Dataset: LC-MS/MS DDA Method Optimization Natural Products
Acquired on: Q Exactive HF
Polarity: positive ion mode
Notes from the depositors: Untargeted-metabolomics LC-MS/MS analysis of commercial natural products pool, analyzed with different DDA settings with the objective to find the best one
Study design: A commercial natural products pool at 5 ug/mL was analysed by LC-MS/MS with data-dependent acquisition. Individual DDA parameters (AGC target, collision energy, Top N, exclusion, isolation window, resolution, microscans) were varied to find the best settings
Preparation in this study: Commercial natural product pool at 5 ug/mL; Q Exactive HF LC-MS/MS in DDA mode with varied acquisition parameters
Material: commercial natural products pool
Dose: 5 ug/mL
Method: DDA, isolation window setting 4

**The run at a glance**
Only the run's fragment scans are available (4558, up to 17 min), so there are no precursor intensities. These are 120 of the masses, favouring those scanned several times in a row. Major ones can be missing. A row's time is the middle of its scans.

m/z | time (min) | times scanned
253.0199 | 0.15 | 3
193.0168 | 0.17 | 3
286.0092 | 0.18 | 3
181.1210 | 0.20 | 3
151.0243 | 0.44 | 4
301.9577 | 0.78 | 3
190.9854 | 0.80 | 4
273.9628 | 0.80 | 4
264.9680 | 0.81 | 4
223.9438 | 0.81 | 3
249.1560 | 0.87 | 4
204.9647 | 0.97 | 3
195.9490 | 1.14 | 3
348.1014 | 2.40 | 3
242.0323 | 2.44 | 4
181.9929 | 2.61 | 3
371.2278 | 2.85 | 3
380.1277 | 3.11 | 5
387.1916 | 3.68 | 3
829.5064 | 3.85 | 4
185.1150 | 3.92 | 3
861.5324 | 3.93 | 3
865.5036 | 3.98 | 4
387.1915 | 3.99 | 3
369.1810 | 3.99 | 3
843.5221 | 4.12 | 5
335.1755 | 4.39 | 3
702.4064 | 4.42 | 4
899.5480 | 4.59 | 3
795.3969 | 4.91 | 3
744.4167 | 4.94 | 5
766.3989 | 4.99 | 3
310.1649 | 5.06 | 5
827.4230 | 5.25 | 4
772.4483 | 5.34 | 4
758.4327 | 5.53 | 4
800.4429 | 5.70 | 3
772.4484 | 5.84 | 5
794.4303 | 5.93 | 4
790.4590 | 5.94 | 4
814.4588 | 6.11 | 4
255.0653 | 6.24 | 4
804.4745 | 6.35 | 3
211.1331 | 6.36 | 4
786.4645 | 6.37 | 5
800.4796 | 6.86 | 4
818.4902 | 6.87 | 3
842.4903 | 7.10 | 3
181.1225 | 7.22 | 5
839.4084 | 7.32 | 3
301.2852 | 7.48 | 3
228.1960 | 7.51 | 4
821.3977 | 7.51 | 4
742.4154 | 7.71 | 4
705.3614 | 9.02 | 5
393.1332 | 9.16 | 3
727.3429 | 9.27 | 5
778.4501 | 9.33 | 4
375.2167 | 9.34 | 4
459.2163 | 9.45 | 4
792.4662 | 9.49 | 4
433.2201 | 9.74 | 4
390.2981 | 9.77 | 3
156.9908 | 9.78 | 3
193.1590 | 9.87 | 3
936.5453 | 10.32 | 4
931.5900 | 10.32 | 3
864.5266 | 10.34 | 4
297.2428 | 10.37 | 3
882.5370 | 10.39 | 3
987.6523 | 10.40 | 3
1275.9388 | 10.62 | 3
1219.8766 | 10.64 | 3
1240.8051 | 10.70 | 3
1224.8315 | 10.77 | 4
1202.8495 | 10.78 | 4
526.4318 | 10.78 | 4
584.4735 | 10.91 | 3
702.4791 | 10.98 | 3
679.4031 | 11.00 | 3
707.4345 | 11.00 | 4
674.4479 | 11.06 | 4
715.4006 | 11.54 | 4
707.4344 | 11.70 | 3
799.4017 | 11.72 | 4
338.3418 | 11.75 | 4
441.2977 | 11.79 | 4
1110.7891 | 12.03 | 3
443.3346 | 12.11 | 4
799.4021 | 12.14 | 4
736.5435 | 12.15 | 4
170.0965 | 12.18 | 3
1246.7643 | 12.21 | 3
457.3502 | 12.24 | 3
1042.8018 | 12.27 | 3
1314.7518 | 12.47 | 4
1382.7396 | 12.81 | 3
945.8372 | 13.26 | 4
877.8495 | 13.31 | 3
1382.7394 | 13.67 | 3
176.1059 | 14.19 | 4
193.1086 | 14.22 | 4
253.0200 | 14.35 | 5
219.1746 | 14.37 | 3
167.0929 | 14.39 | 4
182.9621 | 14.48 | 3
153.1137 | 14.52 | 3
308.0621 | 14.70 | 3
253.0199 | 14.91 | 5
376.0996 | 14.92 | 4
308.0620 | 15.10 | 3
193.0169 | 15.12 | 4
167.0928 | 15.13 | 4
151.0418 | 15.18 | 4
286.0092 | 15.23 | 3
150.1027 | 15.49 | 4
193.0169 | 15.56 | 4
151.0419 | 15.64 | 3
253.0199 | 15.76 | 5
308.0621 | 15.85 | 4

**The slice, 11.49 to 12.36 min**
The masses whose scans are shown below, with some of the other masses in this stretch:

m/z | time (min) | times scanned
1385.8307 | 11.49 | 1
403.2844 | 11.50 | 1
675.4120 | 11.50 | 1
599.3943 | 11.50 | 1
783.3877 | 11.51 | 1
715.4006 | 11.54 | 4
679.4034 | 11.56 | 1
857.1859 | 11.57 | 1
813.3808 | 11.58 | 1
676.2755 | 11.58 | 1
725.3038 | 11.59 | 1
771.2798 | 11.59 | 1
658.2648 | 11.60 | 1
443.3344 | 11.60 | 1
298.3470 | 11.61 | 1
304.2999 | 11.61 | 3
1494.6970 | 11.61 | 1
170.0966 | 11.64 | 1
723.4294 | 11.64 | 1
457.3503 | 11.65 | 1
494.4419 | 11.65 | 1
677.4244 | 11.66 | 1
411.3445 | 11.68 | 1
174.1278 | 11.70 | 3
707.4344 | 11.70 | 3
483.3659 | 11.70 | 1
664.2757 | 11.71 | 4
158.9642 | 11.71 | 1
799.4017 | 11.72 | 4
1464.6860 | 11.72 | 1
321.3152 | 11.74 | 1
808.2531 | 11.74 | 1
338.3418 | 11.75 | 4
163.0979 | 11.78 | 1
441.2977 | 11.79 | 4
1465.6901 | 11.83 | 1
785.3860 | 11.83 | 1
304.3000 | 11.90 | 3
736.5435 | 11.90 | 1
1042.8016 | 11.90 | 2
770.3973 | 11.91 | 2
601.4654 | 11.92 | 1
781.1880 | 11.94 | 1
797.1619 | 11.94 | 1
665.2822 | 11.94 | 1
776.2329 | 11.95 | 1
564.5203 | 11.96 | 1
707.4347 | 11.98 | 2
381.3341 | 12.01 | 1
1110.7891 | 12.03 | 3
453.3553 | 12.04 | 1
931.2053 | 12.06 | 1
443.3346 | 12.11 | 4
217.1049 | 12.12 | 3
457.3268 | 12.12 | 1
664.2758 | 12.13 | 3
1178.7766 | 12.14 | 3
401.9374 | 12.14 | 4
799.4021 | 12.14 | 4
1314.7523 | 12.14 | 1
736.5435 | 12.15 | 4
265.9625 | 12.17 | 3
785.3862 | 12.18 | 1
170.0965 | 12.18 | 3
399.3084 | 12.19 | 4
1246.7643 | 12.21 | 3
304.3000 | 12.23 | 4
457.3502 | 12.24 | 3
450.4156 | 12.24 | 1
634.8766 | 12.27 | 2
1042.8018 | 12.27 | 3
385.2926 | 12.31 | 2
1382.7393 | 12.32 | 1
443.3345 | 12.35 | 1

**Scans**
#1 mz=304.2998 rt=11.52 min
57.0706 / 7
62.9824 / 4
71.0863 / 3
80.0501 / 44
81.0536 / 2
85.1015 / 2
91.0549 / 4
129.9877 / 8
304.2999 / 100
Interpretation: Cetylpyridinium, CCCCCCCCCCCCCCCC[n+]1ccccc1 or a close isomer (C21H38N, [M]+).
Annotated peaks:
  304.2999 = C21H38N+ (precursor)
  91.0549 = C7H7+
  85.1015 = C6H13+
  80.0501 = C5H6N+
  71.0863 = C5H11+
  57.0706 = C4H9+

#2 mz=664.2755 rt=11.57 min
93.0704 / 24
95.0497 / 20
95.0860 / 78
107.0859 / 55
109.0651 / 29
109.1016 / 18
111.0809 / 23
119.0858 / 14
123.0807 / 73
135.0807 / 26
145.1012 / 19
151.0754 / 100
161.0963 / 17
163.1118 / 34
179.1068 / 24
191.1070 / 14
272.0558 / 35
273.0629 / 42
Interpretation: The ion is C36H42NO11+.
Annotated peaks:
  273.0629 = C14H11NO5+•
  272.0558 = C14H10NO5+
  191.1070 = C12H15O2+
  179.1068 = C11H15O2+
  163.1118 = C11H15O+
  161.0963 = C11H13O+
  151.0754 = C9H11O2+
  145.1012 = C11H13+
  135.0807 = C9H11O+
  123.0807 = C8H11O+
  119.0858 = C9H11+
  111.0809 = C7H11O+
  109.1016 = C8H13+
  109.0651 = C7H9O+
  107.0859 = C8H11+
  95.0860 = C7H11+
  95.0497 = C6H7O+
  93.0704 = C7H9+

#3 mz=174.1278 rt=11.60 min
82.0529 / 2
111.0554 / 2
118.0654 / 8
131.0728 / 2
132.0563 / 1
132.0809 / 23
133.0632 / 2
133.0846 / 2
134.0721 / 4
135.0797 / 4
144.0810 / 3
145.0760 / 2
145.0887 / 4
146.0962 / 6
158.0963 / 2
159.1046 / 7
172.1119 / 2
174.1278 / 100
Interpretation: C12H16N+; most likely C12H15N as [M+H]+. No structure assigned.
Structure candidates for C12H15N [M+H]+, most likely first:
  2,2,4-Trimethyl-1,2-dihydroquinoline, CC1=CC(C)(C)Nc2ccccc21: 0.35
  none of these: 0.65
Annotated peaks:
  174.1278 = C12H16N+ (precursor)
  159.1046 = C11H13N+•
  158.0963 = C11H12N+ (loss of CH4)
  146.0962 = C10H12N+ (loss of C2H4)
  145.0887 = C10H11N+•
  144.0810 = C10H10N+ (loss of C2H6)
  132.0809 = C9H10N+ (loss of C3H6)
  118.0654 = C8H8N+ (loss of C4H8)

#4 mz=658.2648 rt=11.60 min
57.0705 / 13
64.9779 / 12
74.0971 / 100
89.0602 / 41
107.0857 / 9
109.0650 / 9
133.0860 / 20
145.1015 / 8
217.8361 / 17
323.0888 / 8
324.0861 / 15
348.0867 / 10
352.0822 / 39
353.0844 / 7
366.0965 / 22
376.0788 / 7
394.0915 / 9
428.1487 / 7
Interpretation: Low-mass fragments fit 145.1015 C11H13+, 133.0860 C6H13O3+, 109.0650 C7H9O+, 107.0857 C8H11+, 89.0602 C4H9O2+.

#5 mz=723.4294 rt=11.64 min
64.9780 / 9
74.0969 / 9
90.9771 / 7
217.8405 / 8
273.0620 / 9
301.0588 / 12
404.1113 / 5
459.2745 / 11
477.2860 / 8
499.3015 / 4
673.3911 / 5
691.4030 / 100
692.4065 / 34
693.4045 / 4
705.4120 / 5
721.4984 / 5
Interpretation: C37H64NaO12+; most likely C37H64O12 as [M+Na]+. No structure assigned.
Annotated peaks:
  691.4030 = C36H60NaO11+ (loss of CH4O)
  477.2860 = C27H41O7+

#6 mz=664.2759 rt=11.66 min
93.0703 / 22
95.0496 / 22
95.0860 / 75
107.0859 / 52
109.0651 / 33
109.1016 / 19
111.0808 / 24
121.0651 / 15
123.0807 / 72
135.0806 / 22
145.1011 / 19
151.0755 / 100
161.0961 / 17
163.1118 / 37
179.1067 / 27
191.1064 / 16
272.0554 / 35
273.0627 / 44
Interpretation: The ion is C36H42NO11+.
Annotated peaks:
  273.0627 = C14H11NO5+•
  272.0554 = C14H10NO5+
  191.1064 = C12H15O2+
  179.1067 = C11H15O2+
  163.1118 = C11H15O+
  161.0961 = C11H13O+
  151.0755 = C9H11O2+
  145.1011 = C11H13+
  135.0806 = C9H11O+
  123.0807 = C8H11O+
  121.0651 = C8H9O+
  111.0808 = C7H11O+
  109.1016 = C8H13+
  109.0651 = C7H9O+
  107.0859 = C8H11+
  95.0860 = C7H11+
  95.0496 = C6H7O+
  93.0703 = C7H9+

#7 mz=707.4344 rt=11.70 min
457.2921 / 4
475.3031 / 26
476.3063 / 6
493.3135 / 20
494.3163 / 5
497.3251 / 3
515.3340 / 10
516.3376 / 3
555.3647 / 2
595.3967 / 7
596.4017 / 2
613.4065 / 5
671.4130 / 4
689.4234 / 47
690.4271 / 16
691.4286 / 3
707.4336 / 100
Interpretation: C37H64NaO11+; most likely C37H64O11 as [M+Na]+. No structure assigned.
Structure candidates for C37H64O11 [M+Na]+, most likely first:
  CCC1(C2CCC(CC)(C3OC(C4OC(O)(CO)C(C)CC4C)CC3C)O2)CCC2(CC(O)C(C)C(C(C)C(OC)C(C)C(=O)O)O2)O1: 0.13
  CCC(C(=O)O)C(OC)C(C)C1OC2(CCC(C)(C3CCC(CC)(C4OC(C5OC(O)(CO)C(C)CC5C)CC4C)O3)O2)CC(O)C1C: 0.08
  CCC1(C2OC(C3OC(O)(CO)C(C)CC3C)CC2C)CCC(C2(C)CCC3(CC(OC)C(C)C(C(C)C(OC)C(C)C(=O)O)O3)O2)O1: 0.04
  none of these: 0.75
Annotated peaks:
  707.4336 = C37H64NaO11+ (precursor)
  689.4234 = C37H62NaO10+ (loss of H2O)
  515.3340 = C29H48NaO6+
  497.3251 = C29H46NaO5+
  493.3135 = C26H46NaO7+
  475.3031 = C26H44NaO6+
  457.2921 = C26H42NaO5+

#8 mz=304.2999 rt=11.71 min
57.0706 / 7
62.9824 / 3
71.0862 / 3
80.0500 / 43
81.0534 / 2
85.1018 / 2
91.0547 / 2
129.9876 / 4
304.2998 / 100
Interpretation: Cetylpyridinium, CCCCCCCCCCCCCCCC[n+]1ccccc1 or a close isomer (C21H38N, [M]+).
Annotated peaks:
  304.2998 = C21H38N+ (precursor)
  91.0547 = C7H7+
  85.1018 = C6H13+
  80.0500 = C5H6N+
  71.0862 = C5H11+
  57.0706 = C4H9+

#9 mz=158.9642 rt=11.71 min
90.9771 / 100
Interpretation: Reads as salt cluster ion.

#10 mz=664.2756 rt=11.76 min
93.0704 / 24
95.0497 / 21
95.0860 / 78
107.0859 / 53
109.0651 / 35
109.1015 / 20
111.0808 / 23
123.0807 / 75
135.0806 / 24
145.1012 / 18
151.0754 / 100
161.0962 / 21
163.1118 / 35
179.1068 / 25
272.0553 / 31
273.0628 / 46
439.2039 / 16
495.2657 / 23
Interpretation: The ion is C36H42NO11+.
Annotated peaks:
  273.0628 = C14H11NO5+•
  272.0553 = C14H10NO5+
  179.1068 = C11H15O2+
  163.1118 = C11H15O+
  161.0962 = C11H13O+
  151.0754 = C9H11O2+
  145.1012 = C11H13+
  135.0806 = C9H11O+
  123.0807 = C8H11O+
  111.0808 = C7H11O+
  109.1015 = C8H13+
  109.0651 = C7H9O+
  107.0859 = C8H11+
  95.0860 = C7H11+
  95.0497 = C6H7O+
  93.0704 = C7H9+

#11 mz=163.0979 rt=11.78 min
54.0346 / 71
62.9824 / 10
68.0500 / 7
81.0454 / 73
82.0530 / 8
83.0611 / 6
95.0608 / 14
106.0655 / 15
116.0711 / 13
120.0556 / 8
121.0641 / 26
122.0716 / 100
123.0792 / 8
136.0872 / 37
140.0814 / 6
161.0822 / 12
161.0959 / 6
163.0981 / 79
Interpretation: The ion is C8H11N4+.
Annotated peaks:
  136.0872 = C7H10N3+ (loss of HCN)
  122.0716 = C6H8N3+ (loss of C2H3N)
  121.0641 = C6H7N3+•
  120.0556 = C6H6N3+ (loss of C2H5N)
  106.0655 = C7H8N+ (loss of CH3N3)
  95.0608 = C5H7N2+ (loss of C3H4N2)
  83.0611 = C4H7N2+ (loss of C4H4N2)
  81.0454 = C4H5N2+ (loss of C4H6N2)
  68.0500 = C4H6N+ (loss of C4H5N3)
  54.0346 = C3H4N+

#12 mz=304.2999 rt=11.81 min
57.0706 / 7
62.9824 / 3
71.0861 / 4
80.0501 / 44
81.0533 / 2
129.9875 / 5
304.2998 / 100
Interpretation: Cetylpyridinium, CCCCCCCCCCCCCCCC[n+]1ccccc1 or a close isomer (C21H38N, [M]+). Class: Pyridines and derivatives.
Annotated peaks:
  304.2998 = C21H38N+ (precursor)
  80.0501 = C5H6N+
  71.0861 = C5H11+
  57.0706 = C4H9+

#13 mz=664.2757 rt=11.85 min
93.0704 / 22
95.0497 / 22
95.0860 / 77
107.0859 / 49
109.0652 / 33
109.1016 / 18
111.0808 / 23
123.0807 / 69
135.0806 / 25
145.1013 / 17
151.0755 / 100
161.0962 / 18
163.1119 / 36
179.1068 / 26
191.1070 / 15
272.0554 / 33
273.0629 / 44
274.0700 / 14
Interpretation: The ion is C36H42NO11+.
Annotated peaks:
  273.0629 = C14H11NO5+•
  272.0554 = C14H10NO5+
  191.1070 = C12H15O2+
  179.1068 = C11H15O2+
  163.1119 = C11H15O+
  161.0962 = C11H13O+
  151.0755 = C9H11O2+
  145.1013 = C11H13+
  135.0806 = C9H11O+
  123.0807 = C8H11O+
  111.0808 = C7H11O+
  109.1016 = C8H13+
  109.0652 = C7H9O+
  107.0859 = C8H11+
  95.0860 = C7H11+
  95.0497 = C6H7O+
  93.0704 = C7H9+

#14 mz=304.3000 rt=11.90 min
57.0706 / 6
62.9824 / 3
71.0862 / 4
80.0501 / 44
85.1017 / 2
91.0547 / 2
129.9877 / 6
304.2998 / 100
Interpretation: Cetylpyridinium, CCCCCCCCCCCCCCCC[n+]1ccccc1 or a close isomer (C21H38N, [M]+).
Annotated peaks:
  304.2998 = C21H38N+ (precursor)
  91.0547 = C7H7+
  85.1017 = C6H13+
  80.0501 = C5H6N+
  71.0862 = C5H11+
  57.0706 = C4H9+

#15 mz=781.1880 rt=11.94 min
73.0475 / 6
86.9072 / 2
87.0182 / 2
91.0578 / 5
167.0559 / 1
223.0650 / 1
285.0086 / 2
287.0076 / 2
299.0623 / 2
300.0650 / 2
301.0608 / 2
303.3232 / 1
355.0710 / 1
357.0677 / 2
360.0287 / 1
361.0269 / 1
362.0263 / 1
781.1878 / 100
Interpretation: Not annotated.

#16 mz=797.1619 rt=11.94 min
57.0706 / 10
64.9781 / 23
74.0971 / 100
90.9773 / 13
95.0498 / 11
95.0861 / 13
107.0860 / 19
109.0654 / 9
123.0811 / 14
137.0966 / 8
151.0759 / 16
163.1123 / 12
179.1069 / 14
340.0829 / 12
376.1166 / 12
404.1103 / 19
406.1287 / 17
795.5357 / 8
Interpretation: Low-mass fragments fit 163.1123 C11H15O+, 151.0759 C9H11O2+, 137.0966 C9H13O+, 123.0811 C8H11O+, 109.0654 C7H9O+, 107.0860 C8H11+, 95.0861 C7H11+.

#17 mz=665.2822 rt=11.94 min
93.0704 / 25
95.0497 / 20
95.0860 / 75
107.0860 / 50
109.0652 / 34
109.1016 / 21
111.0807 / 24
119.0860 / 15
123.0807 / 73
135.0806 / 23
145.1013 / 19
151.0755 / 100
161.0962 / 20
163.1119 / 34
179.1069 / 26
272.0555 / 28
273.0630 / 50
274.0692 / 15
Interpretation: Low-mass fragments fit 163.1119 C11H15O+, 151.0755 C9H11O2+, 145.1013 C11H13+, 135.0806 C9H11O+, 123.0807 C8H11O+, 119.0860 C9H11+, 111.0807 C7H11O+, 109.1016 C8H13+, 109.0652 C7H9O+, 107.0860 C8H11+, 95.0860 C7H11+, 95.0497 C6H7O+, 93.0704 C7H9+.

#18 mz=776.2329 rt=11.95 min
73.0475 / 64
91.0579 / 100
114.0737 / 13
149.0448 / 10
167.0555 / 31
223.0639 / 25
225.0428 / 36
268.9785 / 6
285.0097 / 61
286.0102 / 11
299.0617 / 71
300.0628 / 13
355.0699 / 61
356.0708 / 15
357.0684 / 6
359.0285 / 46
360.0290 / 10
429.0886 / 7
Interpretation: Reads as siloxane background ion.

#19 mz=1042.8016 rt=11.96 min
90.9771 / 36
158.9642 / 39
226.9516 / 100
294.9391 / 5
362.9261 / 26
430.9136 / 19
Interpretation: Reads as salt cluster ion.

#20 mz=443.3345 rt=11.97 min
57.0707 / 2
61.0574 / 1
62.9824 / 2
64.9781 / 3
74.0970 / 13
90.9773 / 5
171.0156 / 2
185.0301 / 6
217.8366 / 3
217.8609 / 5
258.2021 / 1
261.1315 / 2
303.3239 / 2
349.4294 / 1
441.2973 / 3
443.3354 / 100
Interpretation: Best ion formula, uncertain: C23H48NaO6+.

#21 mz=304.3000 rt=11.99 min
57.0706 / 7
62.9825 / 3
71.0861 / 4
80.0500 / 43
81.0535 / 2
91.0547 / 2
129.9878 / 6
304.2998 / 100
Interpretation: Cetylpyridinium, CCCCCCCCCCCCCCCC[n+]1ccccc1 or a close isomer (C21H38N, [M]+).
Annotated peaks:
  304.2998 = C21H38N+ (precursor)
  91.0547 = C7H7+
  80.0500 = C5H6N+
  71.0861 = C5H11+
  57.0706 = C4H9+

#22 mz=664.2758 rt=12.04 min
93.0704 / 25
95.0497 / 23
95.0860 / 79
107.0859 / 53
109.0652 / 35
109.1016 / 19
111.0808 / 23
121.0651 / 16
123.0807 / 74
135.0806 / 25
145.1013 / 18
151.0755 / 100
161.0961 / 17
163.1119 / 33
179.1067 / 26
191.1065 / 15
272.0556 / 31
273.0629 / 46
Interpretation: The ion is C36H42NO11+.
Annotated peaks:
  273.0629 = C14H11NO5+•
  272.0556 = C14H10NO5+
  191.1065 = C12H15O2+
  179.1067 = C11H15O2+
  163.1119 = C11H15O+
  161.0961 = C11H13O+
  151.0755 = C9H11O2+
  145.1013 = C11H13+
  135.0806 = C9H11O+
  123.0807 = C8H11O+
  121.0651 = C8H9O+
  111.0808 = C7H11O+
  109.1016 = C8H13+
  109.0652 = C7H9O+
  107.0859 = C8H11+
  95.0860 = C7H11+
  95.0497 = C6H7O+
  93.0704 = C7H9+

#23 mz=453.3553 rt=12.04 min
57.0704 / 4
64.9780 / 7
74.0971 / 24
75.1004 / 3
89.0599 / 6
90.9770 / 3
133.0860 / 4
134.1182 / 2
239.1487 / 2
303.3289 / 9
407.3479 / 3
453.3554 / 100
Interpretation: Low-mass fragments fit 134.1182 C6H16NO2+, 133.0860 C6H13O3+, 89.0599 C4H9O2+, 57.0704 C4H9+.

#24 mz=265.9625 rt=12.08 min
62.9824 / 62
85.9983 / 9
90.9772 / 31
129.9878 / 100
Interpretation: Reads as inorganic or metal-containing ion.

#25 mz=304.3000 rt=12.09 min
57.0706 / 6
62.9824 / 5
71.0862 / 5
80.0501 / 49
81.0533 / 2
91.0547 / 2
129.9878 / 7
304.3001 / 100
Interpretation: Cetylpyridinium, CCCCCCCCCCCCCCCC[n+]1ccccc1 or a close isomer (C21H38N, [M]+).
Annotated peaks:
  304.3001 = C21H38N+ (precursor)
  91.0547 = C7H7+
  80.0501 = C5H6N+
  71.0862 = C5H11+
  57.0706 = C4H9+

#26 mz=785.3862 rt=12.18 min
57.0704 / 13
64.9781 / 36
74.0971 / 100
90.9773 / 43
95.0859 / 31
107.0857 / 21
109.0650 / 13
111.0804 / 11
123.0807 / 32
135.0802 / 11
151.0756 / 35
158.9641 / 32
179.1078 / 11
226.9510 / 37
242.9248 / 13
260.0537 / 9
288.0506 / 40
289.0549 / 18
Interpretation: C41H57N2O13+; most likely C41H56N2O13 as [M+H]+. No structure assigned.
Annotated peaks:
  288.0506 = C14H10NO6+
  179.1078 = C11H15O2+
  151.0756 = C9H11O2+
  135.0802 = C9H11O+
  123.0807 = C8H11O+
  111.0804 = C7H11O+
  109.0650 = C7H9O+
  107.0857 = C8H11+
  95.0859 = C7H11+
  74.0971 = C4H12N+
  57.0704 = C4H9+

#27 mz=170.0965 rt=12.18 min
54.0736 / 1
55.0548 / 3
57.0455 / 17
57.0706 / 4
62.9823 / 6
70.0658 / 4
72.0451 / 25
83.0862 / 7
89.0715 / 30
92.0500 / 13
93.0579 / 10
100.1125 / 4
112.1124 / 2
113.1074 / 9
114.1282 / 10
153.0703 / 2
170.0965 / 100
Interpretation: The ion is C12H12N+.

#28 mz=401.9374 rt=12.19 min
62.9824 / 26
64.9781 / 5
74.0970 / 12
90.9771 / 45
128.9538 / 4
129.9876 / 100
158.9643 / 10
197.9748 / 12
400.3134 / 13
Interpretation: Reads as inorganic or metal-containing ion.

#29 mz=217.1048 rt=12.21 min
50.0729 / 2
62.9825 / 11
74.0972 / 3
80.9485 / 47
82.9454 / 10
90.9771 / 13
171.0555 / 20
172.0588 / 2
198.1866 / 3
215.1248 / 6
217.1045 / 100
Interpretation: Reads as inorganic or metal-containing ion.

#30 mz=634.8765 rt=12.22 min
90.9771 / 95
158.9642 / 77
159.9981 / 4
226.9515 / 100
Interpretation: Reads as salt cluster ion.

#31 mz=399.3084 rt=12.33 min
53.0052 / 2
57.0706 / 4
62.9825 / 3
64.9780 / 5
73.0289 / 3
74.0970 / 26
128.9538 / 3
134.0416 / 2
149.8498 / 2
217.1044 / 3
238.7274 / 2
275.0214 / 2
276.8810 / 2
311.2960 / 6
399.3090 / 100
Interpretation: Low-mass fragments fit 74.0970 C4H12N+, 73.0289 C3H5O2+.

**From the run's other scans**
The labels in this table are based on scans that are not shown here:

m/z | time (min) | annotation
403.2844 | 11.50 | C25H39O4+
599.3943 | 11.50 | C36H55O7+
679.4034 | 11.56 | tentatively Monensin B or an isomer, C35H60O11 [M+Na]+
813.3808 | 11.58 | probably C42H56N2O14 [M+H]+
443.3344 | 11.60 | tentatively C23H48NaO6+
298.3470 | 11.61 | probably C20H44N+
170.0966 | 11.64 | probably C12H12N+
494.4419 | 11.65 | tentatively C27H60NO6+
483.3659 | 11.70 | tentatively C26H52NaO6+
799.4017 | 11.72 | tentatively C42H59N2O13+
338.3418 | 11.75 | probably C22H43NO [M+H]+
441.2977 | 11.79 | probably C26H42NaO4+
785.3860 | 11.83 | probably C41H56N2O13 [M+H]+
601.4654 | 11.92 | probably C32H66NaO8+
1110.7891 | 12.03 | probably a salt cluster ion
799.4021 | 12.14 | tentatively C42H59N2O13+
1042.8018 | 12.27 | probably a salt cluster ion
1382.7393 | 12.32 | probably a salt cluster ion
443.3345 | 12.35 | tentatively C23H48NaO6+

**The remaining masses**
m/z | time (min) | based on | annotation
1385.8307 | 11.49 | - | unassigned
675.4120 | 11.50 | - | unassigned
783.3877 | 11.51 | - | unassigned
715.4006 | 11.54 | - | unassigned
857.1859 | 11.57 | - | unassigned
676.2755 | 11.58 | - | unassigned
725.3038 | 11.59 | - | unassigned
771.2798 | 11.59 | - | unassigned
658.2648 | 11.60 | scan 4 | unassigned
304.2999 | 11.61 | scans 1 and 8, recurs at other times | Cetylpyridinium or an isomer, C21H38N [M]+, usually a lab contaminant (perhaps background, or a peak's tail)
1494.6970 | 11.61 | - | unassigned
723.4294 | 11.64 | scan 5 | probably C37H64O12 [M+Na]+
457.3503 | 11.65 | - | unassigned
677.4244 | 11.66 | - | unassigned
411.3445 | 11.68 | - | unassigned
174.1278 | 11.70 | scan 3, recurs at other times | probably C12H15N [M+H]+ (perhaps background, or a peak's tail)
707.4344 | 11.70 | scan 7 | probably C37H64O11 [M+Na]+
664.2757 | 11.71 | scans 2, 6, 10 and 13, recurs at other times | C36H42NO11+ (perhaps background, or a peak's tail)
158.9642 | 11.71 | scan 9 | probably a salt cluster ion
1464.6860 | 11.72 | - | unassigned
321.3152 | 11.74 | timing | probably [M+H-NH3]+ of the molecule that gives 338.3418 (C22H43NO)
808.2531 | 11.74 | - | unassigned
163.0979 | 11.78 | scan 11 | C8H11N4+
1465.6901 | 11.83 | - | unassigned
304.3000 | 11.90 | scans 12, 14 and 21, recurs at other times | Cetylpyridinium or an isomer, C21H38N [M]+, usually a lab contaminant (perhaps background, or a peak's tail)
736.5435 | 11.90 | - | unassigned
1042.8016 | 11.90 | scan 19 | probably a salt cluster ion
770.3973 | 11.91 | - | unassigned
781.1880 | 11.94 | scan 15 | unassigned
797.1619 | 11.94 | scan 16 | unassigned
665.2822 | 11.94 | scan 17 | unassigned
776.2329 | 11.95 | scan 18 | probably a siloxane background ion
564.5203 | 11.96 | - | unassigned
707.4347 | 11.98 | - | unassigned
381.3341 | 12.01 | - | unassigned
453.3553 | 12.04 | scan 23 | unassigned
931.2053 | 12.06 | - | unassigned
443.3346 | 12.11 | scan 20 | tentatively C23H48NaO6+
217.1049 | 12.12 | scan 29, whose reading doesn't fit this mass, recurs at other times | unassigned (perhaps background, or a peak's tail)
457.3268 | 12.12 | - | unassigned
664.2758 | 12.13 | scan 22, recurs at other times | C36H42NO11+ (perhaps background, or a peak's tail)
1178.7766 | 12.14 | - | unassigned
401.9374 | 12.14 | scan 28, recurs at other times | probably an inorganic or metal-containing ion (perhaps background, or a peak's tail)
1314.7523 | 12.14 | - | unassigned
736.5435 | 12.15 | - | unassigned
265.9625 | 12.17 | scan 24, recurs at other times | probably an inorganic or metal-containing ion (perhaps background, or a peak's tail)
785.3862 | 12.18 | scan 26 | probably C41H56N2O13 [M+H]+
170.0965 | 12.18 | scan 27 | probably C12H12N+
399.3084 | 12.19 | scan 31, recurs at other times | unassigned (perhaps background, or a peak's tail)
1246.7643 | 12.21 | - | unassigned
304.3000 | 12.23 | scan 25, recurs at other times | Cetylpyridinium or an isomer, C21H38N [M]+, usually a lab contaminant (perhaps background, or a peak's tail)
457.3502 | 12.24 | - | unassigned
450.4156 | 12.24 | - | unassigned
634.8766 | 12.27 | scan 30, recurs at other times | probably a salt cluster ion (perhaps background, or a peak's tail)
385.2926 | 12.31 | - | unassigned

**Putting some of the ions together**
- At 11.75 min, 2 masses probably come from one molecule, C22H43NO: 338.3418 [M+H]+ and 321.3152 [M+H-NH3]+.